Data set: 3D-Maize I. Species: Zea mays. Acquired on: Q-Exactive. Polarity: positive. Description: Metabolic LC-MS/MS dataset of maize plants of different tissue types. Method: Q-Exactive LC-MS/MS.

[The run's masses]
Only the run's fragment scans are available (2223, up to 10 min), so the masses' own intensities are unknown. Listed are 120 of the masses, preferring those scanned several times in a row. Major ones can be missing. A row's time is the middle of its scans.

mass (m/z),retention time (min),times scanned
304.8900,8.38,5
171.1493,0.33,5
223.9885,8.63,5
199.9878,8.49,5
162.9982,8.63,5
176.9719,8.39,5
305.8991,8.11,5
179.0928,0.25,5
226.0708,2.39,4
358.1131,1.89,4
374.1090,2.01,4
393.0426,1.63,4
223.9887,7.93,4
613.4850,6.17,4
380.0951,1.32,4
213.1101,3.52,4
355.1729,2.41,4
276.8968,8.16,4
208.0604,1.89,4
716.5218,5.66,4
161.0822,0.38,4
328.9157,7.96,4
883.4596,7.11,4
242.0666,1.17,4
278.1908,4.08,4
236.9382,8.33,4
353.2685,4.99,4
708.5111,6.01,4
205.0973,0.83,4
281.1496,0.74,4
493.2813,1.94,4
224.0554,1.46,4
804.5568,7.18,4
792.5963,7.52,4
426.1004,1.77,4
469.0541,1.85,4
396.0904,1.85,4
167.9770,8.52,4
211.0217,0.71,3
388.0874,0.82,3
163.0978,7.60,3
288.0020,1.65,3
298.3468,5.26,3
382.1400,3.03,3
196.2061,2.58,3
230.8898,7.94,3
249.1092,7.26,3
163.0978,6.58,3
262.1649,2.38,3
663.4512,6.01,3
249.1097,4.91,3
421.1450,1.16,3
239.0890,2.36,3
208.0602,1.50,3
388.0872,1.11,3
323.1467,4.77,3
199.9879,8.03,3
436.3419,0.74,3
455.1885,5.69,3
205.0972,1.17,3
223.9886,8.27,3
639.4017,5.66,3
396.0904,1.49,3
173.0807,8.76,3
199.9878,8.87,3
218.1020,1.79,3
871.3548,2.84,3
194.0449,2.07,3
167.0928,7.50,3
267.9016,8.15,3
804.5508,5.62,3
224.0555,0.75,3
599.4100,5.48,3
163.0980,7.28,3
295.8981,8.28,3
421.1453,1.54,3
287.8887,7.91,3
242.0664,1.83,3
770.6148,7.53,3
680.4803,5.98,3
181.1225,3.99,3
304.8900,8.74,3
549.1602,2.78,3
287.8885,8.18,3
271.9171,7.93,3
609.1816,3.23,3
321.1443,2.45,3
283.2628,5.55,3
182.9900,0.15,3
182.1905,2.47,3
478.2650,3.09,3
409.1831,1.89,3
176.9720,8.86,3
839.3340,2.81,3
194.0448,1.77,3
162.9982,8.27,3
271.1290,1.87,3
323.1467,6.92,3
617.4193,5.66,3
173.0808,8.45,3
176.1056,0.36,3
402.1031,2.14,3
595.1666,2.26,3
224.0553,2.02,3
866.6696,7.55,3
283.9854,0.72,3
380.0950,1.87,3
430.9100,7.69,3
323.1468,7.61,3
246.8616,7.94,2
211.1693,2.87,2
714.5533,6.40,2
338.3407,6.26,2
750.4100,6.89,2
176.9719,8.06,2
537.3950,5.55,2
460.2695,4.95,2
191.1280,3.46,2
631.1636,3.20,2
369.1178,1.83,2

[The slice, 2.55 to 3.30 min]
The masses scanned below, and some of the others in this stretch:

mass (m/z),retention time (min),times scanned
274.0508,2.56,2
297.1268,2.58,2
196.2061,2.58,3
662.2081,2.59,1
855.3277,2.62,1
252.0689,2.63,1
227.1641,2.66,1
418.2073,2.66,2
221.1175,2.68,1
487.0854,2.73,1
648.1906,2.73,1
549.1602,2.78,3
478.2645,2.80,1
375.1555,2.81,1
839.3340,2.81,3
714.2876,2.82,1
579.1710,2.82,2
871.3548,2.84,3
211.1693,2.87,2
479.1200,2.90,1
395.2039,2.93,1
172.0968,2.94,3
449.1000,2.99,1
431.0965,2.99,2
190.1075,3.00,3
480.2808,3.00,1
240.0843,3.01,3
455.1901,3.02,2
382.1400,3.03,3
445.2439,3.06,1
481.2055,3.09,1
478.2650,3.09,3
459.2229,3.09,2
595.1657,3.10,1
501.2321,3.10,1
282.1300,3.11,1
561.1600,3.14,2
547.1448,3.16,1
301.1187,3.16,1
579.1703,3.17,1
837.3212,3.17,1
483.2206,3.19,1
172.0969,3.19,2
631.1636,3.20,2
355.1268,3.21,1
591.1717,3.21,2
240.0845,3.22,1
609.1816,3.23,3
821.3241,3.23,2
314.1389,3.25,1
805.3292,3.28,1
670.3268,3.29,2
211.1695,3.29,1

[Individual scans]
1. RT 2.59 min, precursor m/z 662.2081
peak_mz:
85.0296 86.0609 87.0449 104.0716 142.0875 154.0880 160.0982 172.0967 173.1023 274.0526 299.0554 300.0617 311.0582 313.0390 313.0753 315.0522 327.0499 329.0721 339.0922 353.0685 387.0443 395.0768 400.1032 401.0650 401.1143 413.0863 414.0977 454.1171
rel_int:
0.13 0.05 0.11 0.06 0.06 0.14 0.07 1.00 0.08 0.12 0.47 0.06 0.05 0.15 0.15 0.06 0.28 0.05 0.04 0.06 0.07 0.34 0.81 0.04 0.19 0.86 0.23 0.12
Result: Fragments with one fitting formula: 104.0716 C4H10NO2+, 87.0449 C4H7O2+.

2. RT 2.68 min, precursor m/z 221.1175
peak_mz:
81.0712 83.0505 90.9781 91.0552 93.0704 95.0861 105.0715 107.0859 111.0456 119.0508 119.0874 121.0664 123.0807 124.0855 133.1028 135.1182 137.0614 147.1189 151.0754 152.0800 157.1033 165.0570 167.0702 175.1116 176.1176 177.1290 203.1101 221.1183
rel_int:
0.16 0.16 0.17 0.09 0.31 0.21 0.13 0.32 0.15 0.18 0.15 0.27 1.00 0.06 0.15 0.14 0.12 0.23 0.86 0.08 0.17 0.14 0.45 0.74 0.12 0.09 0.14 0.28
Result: Best ion formula, uncertain: C13H17O3+. This spectrum alone may not be enough to confirm it. Estimated probability 0.64.
Annotated peaks:
221.1183 = precursor
175.1116 = C12H15O+ loss of CH2O2
167.0702 = C9H11O3+ loss of C4H6
151.0754 = C9H11O2+ loss of C4H6O
123.0807 = C8H11O+ loss of C5H6O2
107.0859 = C8H11+ loss of C5H6O3
95.0861 = C7H11+ loss of C6H6O3
93.0704 = C7H9+ loss of C6H8O3
91.0552 = C7H7+ loss of C6H10O3

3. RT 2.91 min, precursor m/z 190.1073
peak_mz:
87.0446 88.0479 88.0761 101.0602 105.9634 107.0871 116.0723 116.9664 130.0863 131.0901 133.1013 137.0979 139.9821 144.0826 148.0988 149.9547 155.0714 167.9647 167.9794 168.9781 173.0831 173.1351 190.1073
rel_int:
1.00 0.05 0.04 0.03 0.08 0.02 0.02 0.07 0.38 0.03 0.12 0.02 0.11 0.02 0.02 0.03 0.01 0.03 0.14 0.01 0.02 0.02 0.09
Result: Composition C8H16NO4+; not identified further. Estimated probability 1.00. Class: Carboxylic acids and derivatives.
Annotated peaks:
190.1073 = precursor
130.0863 = C6H12NO2+ loss of C2H4O2
87.0446 = C4H7O2+ loss of C4H9NO2

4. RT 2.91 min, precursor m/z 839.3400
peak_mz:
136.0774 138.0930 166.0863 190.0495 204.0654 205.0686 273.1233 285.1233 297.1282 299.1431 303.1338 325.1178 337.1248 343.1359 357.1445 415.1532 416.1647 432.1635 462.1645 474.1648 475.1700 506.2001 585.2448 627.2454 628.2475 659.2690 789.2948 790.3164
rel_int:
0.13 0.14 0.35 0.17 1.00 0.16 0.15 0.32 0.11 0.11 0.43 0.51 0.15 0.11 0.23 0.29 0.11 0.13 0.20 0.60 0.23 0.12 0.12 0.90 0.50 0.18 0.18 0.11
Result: Likely formula C41H50N4O15 ([M+H]+, ion C41H51N4O15+). Estimated probability 0.95. Class: Tetrapyrroles and derivatives.
Annotated peaks:
628.2475 = C38H34N3O6+
462.1645 = C22H26N2O9+•
432.1635 = C17H26N3O10+
416.1647 = C29H22NO2+
357.1445 = C19H21N2O5+
343.1359 = C11H23N2O10+
325.1178 = C18H17N2O4+
303.1338 = C16H19N2O4+
299.1431 = C22H19O+
297.1282 = C22H17O+
285.1233 = C16H17N2O3+
273.1233 = C15H17N2O3+
204.0654 = C11H10NO3+
190.0495 = C10H8NO3+
166.0863 = C9H12NO2+

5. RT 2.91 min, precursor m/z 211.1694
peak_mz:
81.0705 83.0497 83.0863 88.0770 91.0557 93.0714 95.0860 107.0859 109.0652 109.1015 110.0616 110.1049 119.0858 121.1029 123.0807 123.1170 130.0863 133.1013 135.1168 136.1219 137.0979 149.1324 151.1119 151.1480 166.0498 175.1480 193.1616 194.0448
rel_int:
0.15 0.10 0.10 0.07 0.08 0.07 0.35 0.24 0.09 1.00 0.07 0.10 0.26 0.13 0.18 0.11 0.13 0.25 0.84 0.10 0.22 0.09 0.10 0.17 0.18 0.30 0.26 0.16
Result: Composition C13H23O2+; not identified further. Estimated probability 1.00.
Annotated peaks:
175.1480 = C13H19+ loss of 2 H2O
151.1480 = C11H19+ loss of C2H4O2
151.1119 = C10H15O+ loss of C3H8O
149.1324 = C11H17+ loss of C2H6O2
135.1168 = C10H15+ loss of C3H8O2
133.1013 = C10H13+
123.1170 = C9H15+ loss of C4H8O2
123.0807 = C8H11O+ loss of C5H12O
109.1015 = C8H13+ loss of C5H10O2
109.0652 = C7H9O+ loss of C6H14O
107.0859 = C8H11+ loss of C5H12O2
95.0860 = C7H11+ loss of C6H12O2
83.0863 = C6H11+ loss of C7H12O2
83.0497 = C5H7O+ loss of C8H16O
81.0705 = C6H9+ loss of C7H14O2

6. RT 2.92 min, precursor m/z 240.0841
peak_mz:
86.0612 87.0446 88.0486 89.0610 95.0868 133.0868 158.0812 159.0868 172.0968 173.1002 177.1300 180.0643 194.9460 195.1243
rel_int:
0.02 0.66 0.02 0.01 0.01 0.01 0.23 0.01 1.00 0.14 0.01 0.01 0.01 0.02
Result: Likely formula C9H15NO5 ([M+Na]+, ion C9H15NNaO5+). Another ion of the same compound would help confirm this. Estimated probability 0.92.
Annotated peaks:
172.0968 = C8H14NO3+ loss of CHNaO2
158.0812 = C7H12NO3+ loss of C2H3NaO2
87.0446 = C4H7O2+ loss of C5H8NNaO3

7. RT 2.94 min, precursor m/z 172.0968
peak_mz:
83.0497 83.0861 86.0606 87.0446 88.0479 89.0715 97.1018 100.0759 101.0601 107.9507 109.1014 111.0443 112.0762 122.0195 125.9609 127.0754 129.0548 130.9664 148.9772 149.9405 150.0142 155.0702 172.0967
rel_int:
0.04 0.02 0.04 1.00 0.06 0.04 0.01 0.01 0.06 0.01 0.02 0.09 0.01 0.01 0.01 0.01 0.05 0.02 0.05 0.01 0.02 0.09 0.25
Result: Composition C8H14NO3+; not identified further. Estimated probability 0.99.
Annotated peaks:
172.0967 = precursor
155.0702 = C8H11O3+ loss of NH3
129.0548 = C6H9O3+ loss of C2H5N
111.0443 = C6H7O2+ loss of C2H7NO
101.0601 = C5H9O2+ loss of C3H5NO
87.0446 = C4H7O2+ loss of C4H7NO
83.0497 = C5H7O+ loss of C3H7NO2

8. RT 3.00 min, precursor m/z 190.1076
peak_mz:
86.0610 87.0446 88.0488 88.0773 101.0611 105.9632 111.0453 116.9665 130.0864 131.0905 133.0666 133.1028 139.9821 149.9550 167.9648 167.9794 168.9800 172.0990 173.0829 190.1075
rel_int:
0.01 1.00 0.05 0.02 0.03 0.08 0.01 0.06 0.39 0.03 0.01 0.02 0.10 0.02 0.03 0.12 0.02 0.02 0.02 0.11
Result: Composition C8H16NO4+; not identified further. Estimated probability 1.00.
Annotated peaks:
190.1075 = precursor
130.0864 = C6H12NO2+ loss of C2H4O2
87.0446 = C4H7O2+ loss of C4H9NO2

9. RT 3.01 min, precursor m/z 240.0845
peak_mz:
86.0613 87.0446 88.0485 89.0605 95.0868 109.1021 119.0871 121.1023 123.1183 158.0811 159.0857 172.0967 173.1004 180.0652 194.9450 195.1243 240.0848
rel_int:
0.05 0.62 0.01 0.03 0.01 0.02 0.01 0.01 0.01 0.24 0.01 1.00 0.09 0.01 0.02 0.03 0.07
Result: Likely formula C9H15NO5 ([M+Na]+, ion C9H15NNaO5+). Estimated probability 0.92. Class: Carboxylic acids and derivatives. Another ion of the same compound would help confirm this.
Annotated peaks:
240.0848 = precursor
172.0967 = C8H14NO3+ loss of CHNaO2
158.0811 = C7H12NO3+ loss of C2H3NaO2
87.0446 = C4H7O2+ loss of C5H8NNaO3

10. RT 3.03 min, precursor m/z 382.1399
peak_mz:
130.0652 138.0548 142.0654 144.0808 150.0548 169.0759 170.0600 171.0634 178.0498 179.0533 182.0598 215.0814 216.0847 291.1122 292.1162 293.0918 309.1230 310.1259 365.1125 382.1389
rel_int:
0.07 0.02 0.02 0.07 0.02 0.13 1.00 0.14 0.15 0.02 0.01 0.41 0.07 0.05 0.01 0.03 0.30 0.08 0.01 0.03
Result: Likely formula C20H19N3O5 ([M+H]+, ion C20H20N3O5+). Estimated probability 0.76.
Annotated peaks:
382.1389 = precursor
309.1230 = C18H17N2O3+ loss of C2H3NO2
291.1122 = C18H15N2O2+ loss of C2H5NO3
215.0814 = C12H11N2O2+ loss of C8H9NO3
178.0498 = C9H8NO3+
170.0600 = C11H8NO+
169.0759 = C11H9N2+
144.0808 = C10H10N+
130.0652 = C9H8N+

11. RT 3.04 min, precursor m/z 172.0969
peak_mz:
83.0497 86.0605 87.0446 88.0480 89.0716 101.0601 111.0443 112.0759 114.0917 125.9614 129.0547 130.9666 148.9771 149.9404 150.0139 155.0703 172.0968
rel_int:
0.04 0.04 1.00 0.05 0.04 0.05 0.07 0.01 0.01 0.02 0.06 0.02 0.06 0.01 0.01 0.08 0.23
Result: Composition C8H14NO3+; not identified further. Estimated probability 0.99.
Annotated peaks:
172.0968 = precursor
155.0703 = C8H11O3+ loss of NH3
129.0547 = C6H9O3+ loss of C2H5N
111.0443 = C6H7O2+ loss of C2H7NO
101.0601 = C5H9O2+ loss of C3H5NO
87.0446 = C4H7O2+ loss of C4H7NO

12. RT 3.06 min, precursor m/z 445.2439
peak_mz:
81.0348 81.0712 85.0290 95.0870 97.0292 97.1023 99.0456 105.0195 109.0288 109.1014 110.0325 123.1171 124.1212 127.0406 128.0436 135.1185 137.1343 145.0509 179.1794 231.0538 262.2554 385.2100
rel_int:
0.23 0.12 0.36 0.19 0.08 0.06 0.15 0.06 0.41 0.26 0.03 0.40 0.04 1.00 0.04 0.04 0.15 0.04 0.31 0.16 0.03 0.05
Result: Fragments with one fitting formula: 123.1171 C9H15+, 109.1014 C8H13+, 109.0288 C6H5O2+, 97.0292 C5H5O2+, 85.0290 C4H5O2+.

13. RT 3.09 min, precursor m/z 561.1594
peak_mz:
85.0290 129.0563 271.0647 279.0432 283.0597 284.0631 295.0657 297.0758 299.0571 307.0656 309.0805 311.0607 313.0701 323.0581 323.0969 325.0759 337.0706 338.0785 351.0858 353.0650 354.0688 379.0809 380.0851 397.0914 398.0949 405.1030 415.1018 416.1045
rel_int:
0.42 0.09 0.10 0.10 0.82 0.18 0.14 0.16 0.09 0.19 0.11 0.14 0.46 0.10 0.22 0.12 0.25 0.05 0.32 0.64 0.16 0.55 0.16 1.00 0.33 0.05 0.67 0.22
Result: [M+H]+ of C27H28O13: cassiaoccidentalin A, CC1OC(c2c(O)cc3oc(-c4ccc(O)cc4)cc(=O)c3c2O)C(OC2OC(C)C(O)C(O)C2O)C(=O)C1O, or an isomer much like it. Estimated probability 0.91. Class: Flavonoids.
Chance of each structure for C27H28O13 [M+H]+:
17% cassiaoccidentalin A, CC1OC(c2c(O)cc3oc(-c4ccc(O)cc4)cc(=O)c3c2O)C(OC2OC(C)C(O)C(O)C2O)C(=O)C1O
4% CC1OC(c2c(O)cc(O)c3c(=O)cc(-c4ccc(O)cc4)oc23)C(OC2OC(C)C(O)C(O)C2O)C(=O)C1O
79% other
Annotated peaks:
415.1018 = C21H19O9+ loss of C6H10O4
405.1030 = C16H21O12+ loss of C11H8O
397.0914 = C21H17O8+ loss of C6H12O5
379.0809 = C21H15O7+ loss of C6H14O6
353.0650 = C19H13O7+
351.0858 = C20H15O6+
337.0706 = C19H13O6+
325.0759 = C11H17O11+
323.0969 = C12H19O10+
313.0701 = C17H13O6+
311.0607 = C10H15O11+
307.0656 = C11H15O10+
299.0571 = C16H11O6+
297.0758 = C17H13O5+
295.0657 = C10H15O10+
283.0597 = C16H11O5+
85.0290 = C4H5O2+

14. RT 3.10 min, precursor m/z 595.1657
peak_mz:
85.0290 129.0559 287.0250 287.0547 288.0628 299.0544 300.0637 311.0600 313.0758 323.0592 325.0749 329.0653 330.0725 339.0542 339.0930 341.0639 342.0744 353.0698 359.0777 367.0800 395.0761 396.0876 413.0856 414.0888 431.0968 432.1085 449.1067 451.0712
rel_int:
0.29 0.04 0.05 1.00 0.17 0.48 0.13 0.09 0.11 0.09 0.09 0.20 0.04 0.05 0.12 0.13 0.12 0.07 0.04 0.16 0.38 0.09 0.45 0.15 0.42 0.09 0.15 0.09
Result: Composition C27H31O15+; not identified further. Estimated probability 1.00.
Annotated peaks:
451.0712 = C16H19O15+ loss of C11H12
431.0968 = C21H19O10+ loss of C6H12O5
359.0777 = C18H15O8+
342.0744 = C18H14O7+•
339.0930 = C12H19O11+
329.0653 = C17H13O7+
313.0758 = C10H17O11+
300.0637 = C16H12O6+•
299.0544 = C16H11O6+
288.0628 = C15H12O6+•
287.0547 = C15H11O6+
287.0250 = C7H11O12+
129.0559 = C6H9O3+
85.0290 = C4H5O2+

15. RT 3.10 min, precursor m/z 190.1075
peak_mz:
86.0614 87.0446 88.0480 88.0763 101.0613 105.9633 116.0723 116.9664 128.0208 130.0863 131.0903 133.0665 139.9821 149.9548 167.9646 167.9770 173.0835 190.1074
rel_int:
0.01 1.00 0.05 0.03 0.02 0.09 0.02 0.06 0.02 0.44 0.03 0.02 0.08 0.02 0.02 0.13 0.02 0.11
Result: Composition C8H16NO4+; not identified further. Estimated probability 1.00. Class: Carboxylic acids and derivatives.
Annotated peaks:
190.1074 = precursor
130.0863 = C6H12NO2+ loss of C2H4O2
87.0446 = C4H7O2+ loss of C4H9NO2

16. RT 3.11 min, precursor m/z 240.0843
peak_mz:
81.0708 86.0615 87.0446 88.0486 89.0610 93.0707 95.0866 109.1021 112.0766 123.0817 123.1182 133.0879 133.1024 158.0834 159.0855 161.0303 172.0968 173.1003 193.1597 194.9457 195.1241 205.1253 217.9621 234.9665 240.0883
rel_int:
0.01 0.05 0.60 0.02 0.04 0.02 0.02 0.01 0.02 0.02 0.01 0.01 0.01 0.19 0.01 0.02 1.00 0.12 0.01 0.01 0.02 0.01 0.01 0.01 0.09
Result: Likely formula C9H15NO5 ([M+Na]+, ion C9H15NNaO5+). Estimated probability 0.92. Class: Carboxylic acids and derivatives. Another ion of the same compound would help confirm this.
Annotated peaks:
172.0968 = C8H14NO3+ loss of CHNaO2
87.0446 = C4H7O2+ loss of C5H8NNaO3

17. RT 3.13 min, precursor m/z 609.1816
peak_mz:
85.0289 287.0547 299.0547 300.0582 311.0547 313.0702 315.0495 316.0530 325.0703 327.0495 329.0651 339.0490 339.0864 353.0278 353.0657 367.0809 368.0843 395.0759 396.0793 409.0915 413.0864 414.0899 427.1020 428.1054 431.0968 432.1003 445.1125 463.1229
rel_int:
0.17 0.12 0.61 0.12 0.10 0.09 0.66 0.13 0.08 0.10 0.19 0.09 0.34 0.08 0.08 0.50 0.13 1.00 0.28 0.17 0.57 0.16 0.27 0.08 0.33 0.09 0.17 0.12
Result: Tentative: Diosmin (C28H32O15, [M+H]+), COc1ccc(-c2cc(=O)c3c(O)cc(OC4OC(COC5OC(C)C(O)C(O)C5O)C(O)C(O)C4O)cc3o2)cc1O, or a close isomer.
Annotated peaks:
463.1229 = C22H23O11+ loss of C6H10O4
445.1125 = C22H21O10+ loss of C6H12O5
431.0968 = C21H19O10+ loss of C7H14O5
413.0864 = C21H17O9+ loss of C7H16O6
367.0809 = C20H15O7+
339.0864 = C19H15O6+
329.0651 = C17H13O7+
287.0547 = C15H11O6+

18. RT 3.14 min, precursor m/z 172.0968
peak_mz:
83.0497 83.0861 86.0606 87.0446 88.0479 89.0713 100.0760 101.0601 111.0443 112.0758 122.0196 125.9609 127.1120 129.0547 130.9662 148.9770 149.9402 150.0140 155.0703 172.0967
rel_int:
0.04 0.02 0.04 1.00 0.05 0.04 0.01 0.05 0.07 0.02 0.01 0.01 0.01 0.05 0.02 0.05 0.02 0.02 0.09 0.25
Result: Composition C8H14NO3+; not identified further. Estimated probability 0.99.
Annotated peaks:
172.0967 = precursor
155.0703 = C8H11O3+ loss of NH3
129.0547 = C6H9O3+ loss of C2H5N
111.0443 = C6H7O2+ loss of C2H7NO
101.0601 = C5H9O2+ loss of C3H5NO
87.0446 = C4H7O2+ loss of C4H7NO

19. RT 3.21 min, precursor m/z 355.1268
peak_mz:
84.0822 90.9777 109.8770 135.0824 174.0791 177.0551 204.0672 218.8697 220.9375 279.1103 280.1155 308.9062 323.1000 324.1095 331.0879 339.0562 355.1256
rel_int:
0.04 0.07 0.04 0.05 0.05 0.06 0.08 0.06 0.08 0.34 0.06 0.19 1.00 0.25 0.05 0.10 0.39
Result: Likely formula C17H20N2O5 ([M+Na]+, ion C17H20N2NaO5+). Estimated probability 0.71.
Annotated peaks:
355.1256 = precursor
324.1095 = C16H17N2NaO4+•
323.1000 = C16H16N2NaO4+ loss of CH4O
279.1103 = C15H16N2NaO2+ loss of C2H4O3
177.0551 = C10H9O3+ loss of C7H11N2NaO2

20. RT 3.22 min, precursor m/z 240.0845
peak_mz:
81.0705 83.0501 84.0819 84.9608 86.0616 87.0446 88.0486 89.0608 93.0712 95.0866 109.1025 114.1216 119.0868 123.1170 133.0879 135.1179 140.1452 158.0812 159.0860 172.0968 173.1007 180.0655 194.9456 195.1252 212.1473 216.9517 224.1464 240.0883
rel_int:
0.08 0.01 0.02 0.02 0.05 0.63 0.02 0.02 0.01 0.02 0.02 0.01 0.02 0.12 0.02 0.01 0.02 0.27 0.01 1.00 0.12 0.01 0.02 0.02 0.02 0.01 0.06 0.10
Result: Likely formula C9H15NO5 ([M+Na]+, ion C9H15NNaO5+). Estimated probability 0.92. Class: Carboxylic acids and derivatives. Another ion of the same compound would help confirm this.
Annotated peaks:
172.0968 = C8H14NO3+ loss of CHNaO2
158.0812 = C7H12NO3+ loss of C2H3NaO2
87.0446 = C4H7O2+ loss of C5H8NNaO3
81.0705 = C6H9+ loss of C3H6NNaO5

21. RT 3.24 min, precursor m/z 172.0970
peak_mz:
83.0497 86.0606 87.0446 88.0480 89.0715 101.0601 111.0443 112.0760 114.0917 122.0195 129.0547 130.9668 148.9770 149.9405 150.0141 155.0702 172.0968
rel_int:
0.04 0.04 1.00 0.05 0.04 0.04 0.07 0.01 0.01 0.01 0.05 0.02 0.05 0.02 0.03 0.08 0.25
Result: Composition C8H14NO3+; not identified further. Estimated probability 0.99.
Annotated peaks:
172.0968 = precursor
155.0702 = C8H11O3+ loss of NH3
129.0547 = C6H9O3+ loss of C2H5N
111.0443 = C6H7O2+ loss of C2H7NO
101.0601 = C5H9O2+ loss of C3H5NO
87.0446 = C4H7O2+ loss of C4H7NO

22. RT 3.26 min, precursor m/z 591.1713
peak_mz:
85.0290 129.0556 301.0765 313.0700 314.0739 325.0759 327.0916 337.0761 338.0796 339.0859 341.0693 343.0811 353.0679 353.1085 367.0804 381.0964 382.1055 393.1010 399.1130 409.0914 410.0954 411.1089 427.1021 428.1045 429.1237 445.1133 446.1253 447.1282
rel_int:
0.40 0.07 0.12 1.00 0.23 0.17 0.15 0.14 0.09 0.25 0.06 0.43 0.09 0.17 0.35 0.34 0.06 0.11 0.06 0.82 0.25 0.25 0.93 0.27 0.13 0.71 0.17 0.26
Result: Likely formula C28H30O14 ([M+H]+, ion C28H31O14+). Estimated probability 0.97.
Chance of each structure for C28H30O14 [M+H]+:
13% COc1cc(-c2cc(=O)c3c(O)c(C4OC(C)C(O)C(=O)C4OC4OC(C)C(O)C(O)C4O)c(O)cc3o2)ccc1O (in silico)
87% other
Annotated peaks:
447.1282 = C22H23O10+ loss of C6H8O4
445.1133 = C22H21O10+ loss of C6H10O4
427.1021 = C22H19O9+ loss of C6H12O5
411.1089 = C22H19O8+ loss of C6H12O6
409.0914 = C22H17O8+ loss of C6H14O6
399.1130 = C14H23O13+ loss of C14H8O
381.0964 = C21H17O7+
367.0804 = C20H15O7+
353.1085 = C13H21O11+
353.0679 = C19H13O7+
343.0811 = C18H15O7+
339.0859 = C19H15O6+
337.0761 = C12H17O11+
327.0916 = C11H19O11+
325.0759 = C11H17O11+
313.0700 = C17H13O6+
301.0765 = C9H17O11+
129.0556 = C6H9O3+
85.0290 = C4H5O2+

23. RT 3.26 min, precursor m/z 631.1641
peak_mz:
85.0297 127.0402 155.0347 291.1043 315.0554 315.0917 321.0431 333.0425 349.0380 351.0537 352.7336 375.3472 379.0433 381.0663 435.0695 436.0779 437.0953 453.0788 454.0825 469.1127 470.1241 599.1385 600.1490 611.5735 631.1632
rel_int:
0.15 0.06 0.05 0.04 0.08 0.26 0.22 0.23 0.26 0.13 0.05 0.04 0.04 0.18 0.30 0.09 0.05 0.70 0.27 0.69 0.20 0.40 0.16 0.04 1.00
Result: Elutes with scan 17, and the two masses fit one molecule, C28H32O15, as [M+H]+ there and [M+Na]+ here. That would make the ion C28H32NaO15+.
Annotated peaks:
631.1632 = precursor
600.1490 = C27H29NaO14+•
599.1385 = C27H28NaO14+ loss of CH4O
469.1127 = C22H22NaO10+ loss of C6H10O5
453.0788 = C21H18NaO10+ loss of C7H14O5
437.0953 = C16H21O14+ loss of C12H11NaO
436.0779 = C21H17NaO9+•
435.0695 = C21H16NaO9+ loss of C7H16O6
379.0433 = C18H12NaO8+
351.0537 = C10H16NaO12+
349.0380 = C10H14NaO12+
333.0425 = C10H14NaO11+
321.0431 = C9H14NaO11+
315.0917 = C10H19O11+
291.1043 = C10H20NaO8+
155.0347 = C7H7O4+
127.0402 = C6H7O3+

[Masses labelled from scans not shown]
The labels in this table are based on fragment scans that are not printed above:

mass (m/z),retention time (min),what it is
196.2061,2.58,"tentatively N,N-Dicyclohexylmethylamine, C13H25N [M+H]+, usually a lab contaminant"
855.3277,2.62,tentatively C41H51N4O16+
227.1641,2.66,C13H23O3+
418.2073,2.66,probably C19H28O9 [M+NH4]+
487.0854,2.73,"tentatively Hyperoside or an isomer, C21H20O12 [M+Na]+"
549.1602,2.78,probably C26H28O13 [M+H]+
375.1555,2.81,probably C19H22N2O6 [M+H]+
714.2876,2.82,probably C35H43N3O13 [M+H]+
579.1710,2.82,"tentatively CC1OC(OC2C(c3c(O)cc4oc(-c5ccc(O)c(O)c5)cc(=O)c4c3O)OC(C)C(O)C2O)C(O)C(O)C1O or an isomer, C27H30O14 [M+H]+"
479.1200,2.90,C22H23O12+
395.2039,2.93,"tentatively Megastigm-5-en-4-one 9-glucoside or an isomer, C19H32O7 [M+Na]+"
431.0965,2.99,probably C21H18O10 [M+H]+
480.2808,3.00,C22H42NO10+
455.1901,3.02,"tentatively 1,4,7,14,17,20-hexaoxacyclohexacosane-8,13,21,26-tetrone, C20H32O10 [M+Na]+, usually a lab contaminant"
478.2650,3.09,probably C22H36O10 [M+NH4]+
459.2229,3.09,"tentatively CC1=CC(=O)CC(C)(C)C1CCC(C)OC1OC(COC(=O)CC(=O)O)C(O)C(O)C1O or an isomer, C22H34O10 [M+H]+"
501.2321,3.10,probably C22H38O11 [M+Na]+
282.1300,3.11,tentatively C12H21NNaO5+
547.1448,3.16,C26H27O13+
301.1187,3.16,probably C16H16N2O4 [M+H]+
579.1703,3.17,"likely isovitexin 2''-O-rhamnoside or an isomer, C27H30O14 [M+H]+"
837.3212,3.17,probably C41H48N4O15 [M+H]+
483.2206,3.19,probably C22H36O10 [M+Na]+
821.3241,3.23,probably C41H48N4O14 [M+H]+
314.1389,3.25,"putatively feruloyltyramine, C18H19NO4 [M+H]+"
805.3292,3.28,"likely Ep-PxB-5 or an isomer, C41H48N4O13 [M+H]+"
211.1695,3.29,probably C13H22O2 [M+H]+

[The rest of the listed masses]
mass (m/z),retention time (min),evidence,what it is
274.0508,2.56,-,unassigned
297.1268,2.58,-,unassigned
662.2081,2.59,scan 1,unassigned
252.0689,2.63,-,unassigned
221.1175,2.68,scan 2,tentatively C13H17O3+
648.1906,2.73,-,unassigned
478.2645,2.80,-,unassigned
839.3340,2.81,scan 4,probably C41H50N4O15 [M+H]+
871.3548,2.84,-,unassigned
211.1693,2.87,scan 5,C13H23O2+
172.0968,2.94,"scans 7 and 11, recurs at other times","C8H14NO3+ (perhaps background, or a peak's tail)"
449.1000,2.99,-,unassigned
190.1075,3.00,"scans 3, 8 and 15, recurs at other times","C8H16NO4+ (perhaps background, or a peak's tail)"
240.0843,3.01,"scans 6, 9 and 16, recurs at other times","probably C9H15NO5 [M+Na]+ (perhaps background, or a peak's tail)"
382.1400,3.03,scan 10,probably C20H19N3O5 [M+H]+
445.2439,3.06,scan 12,unassigned
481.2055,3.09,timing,probably [M+Na]+ of the molecule that gives 459.2229 (C22H34O10)
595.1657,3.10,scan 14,C27H31O15+
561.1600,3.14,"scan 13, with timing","cassiaoccidentalin A or an isomer, C27H28O13 [M+H]+, though it may just be [M+H-H2O]+ of the molecule that gives 579.1703 (likely isovitexin 2''-O-rhamnoside or an isomer)"
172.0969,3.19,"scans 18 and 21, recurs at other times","C8H14NO3+ (perhaps background, or a peak's tail)"
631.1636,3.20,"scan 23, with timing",probably [M+Na]+ of the molecule that gives 609.1816 (tentatively Diosmin or an isomer)
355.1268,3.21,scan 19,probably C17H20N2O5 [M+Na]+
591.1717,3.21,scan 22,probably C28H30O14 [M+H]+
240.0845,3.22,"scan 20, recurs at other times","probably C9H15NO5 [M+Na]+ (perhaps background, or a peak's tail)"
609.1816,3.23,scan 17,"tentatively Diosmin or an isomer, C28H32O15 [M+H]+"
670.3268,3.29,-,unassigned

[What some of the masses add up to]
- At 3.09 min, 2 masses probably come from one molecule, tentatively CC1=CC(=O)CC(C)(C)C1CCC(C)OC1OC(COC(=O)CC(=O)O)C(O)C(O)C1O or an isomer (C22H34O10): 459.2229 [M+H]+ and 481.2055 [M+Na]+.
- At 3.23 min, 2 masses probably come from one molecule, tentatively Diosmin or an isomer (C28H32O15): 609.1816 [M+H]+ and 631.1636 [M+Na]+.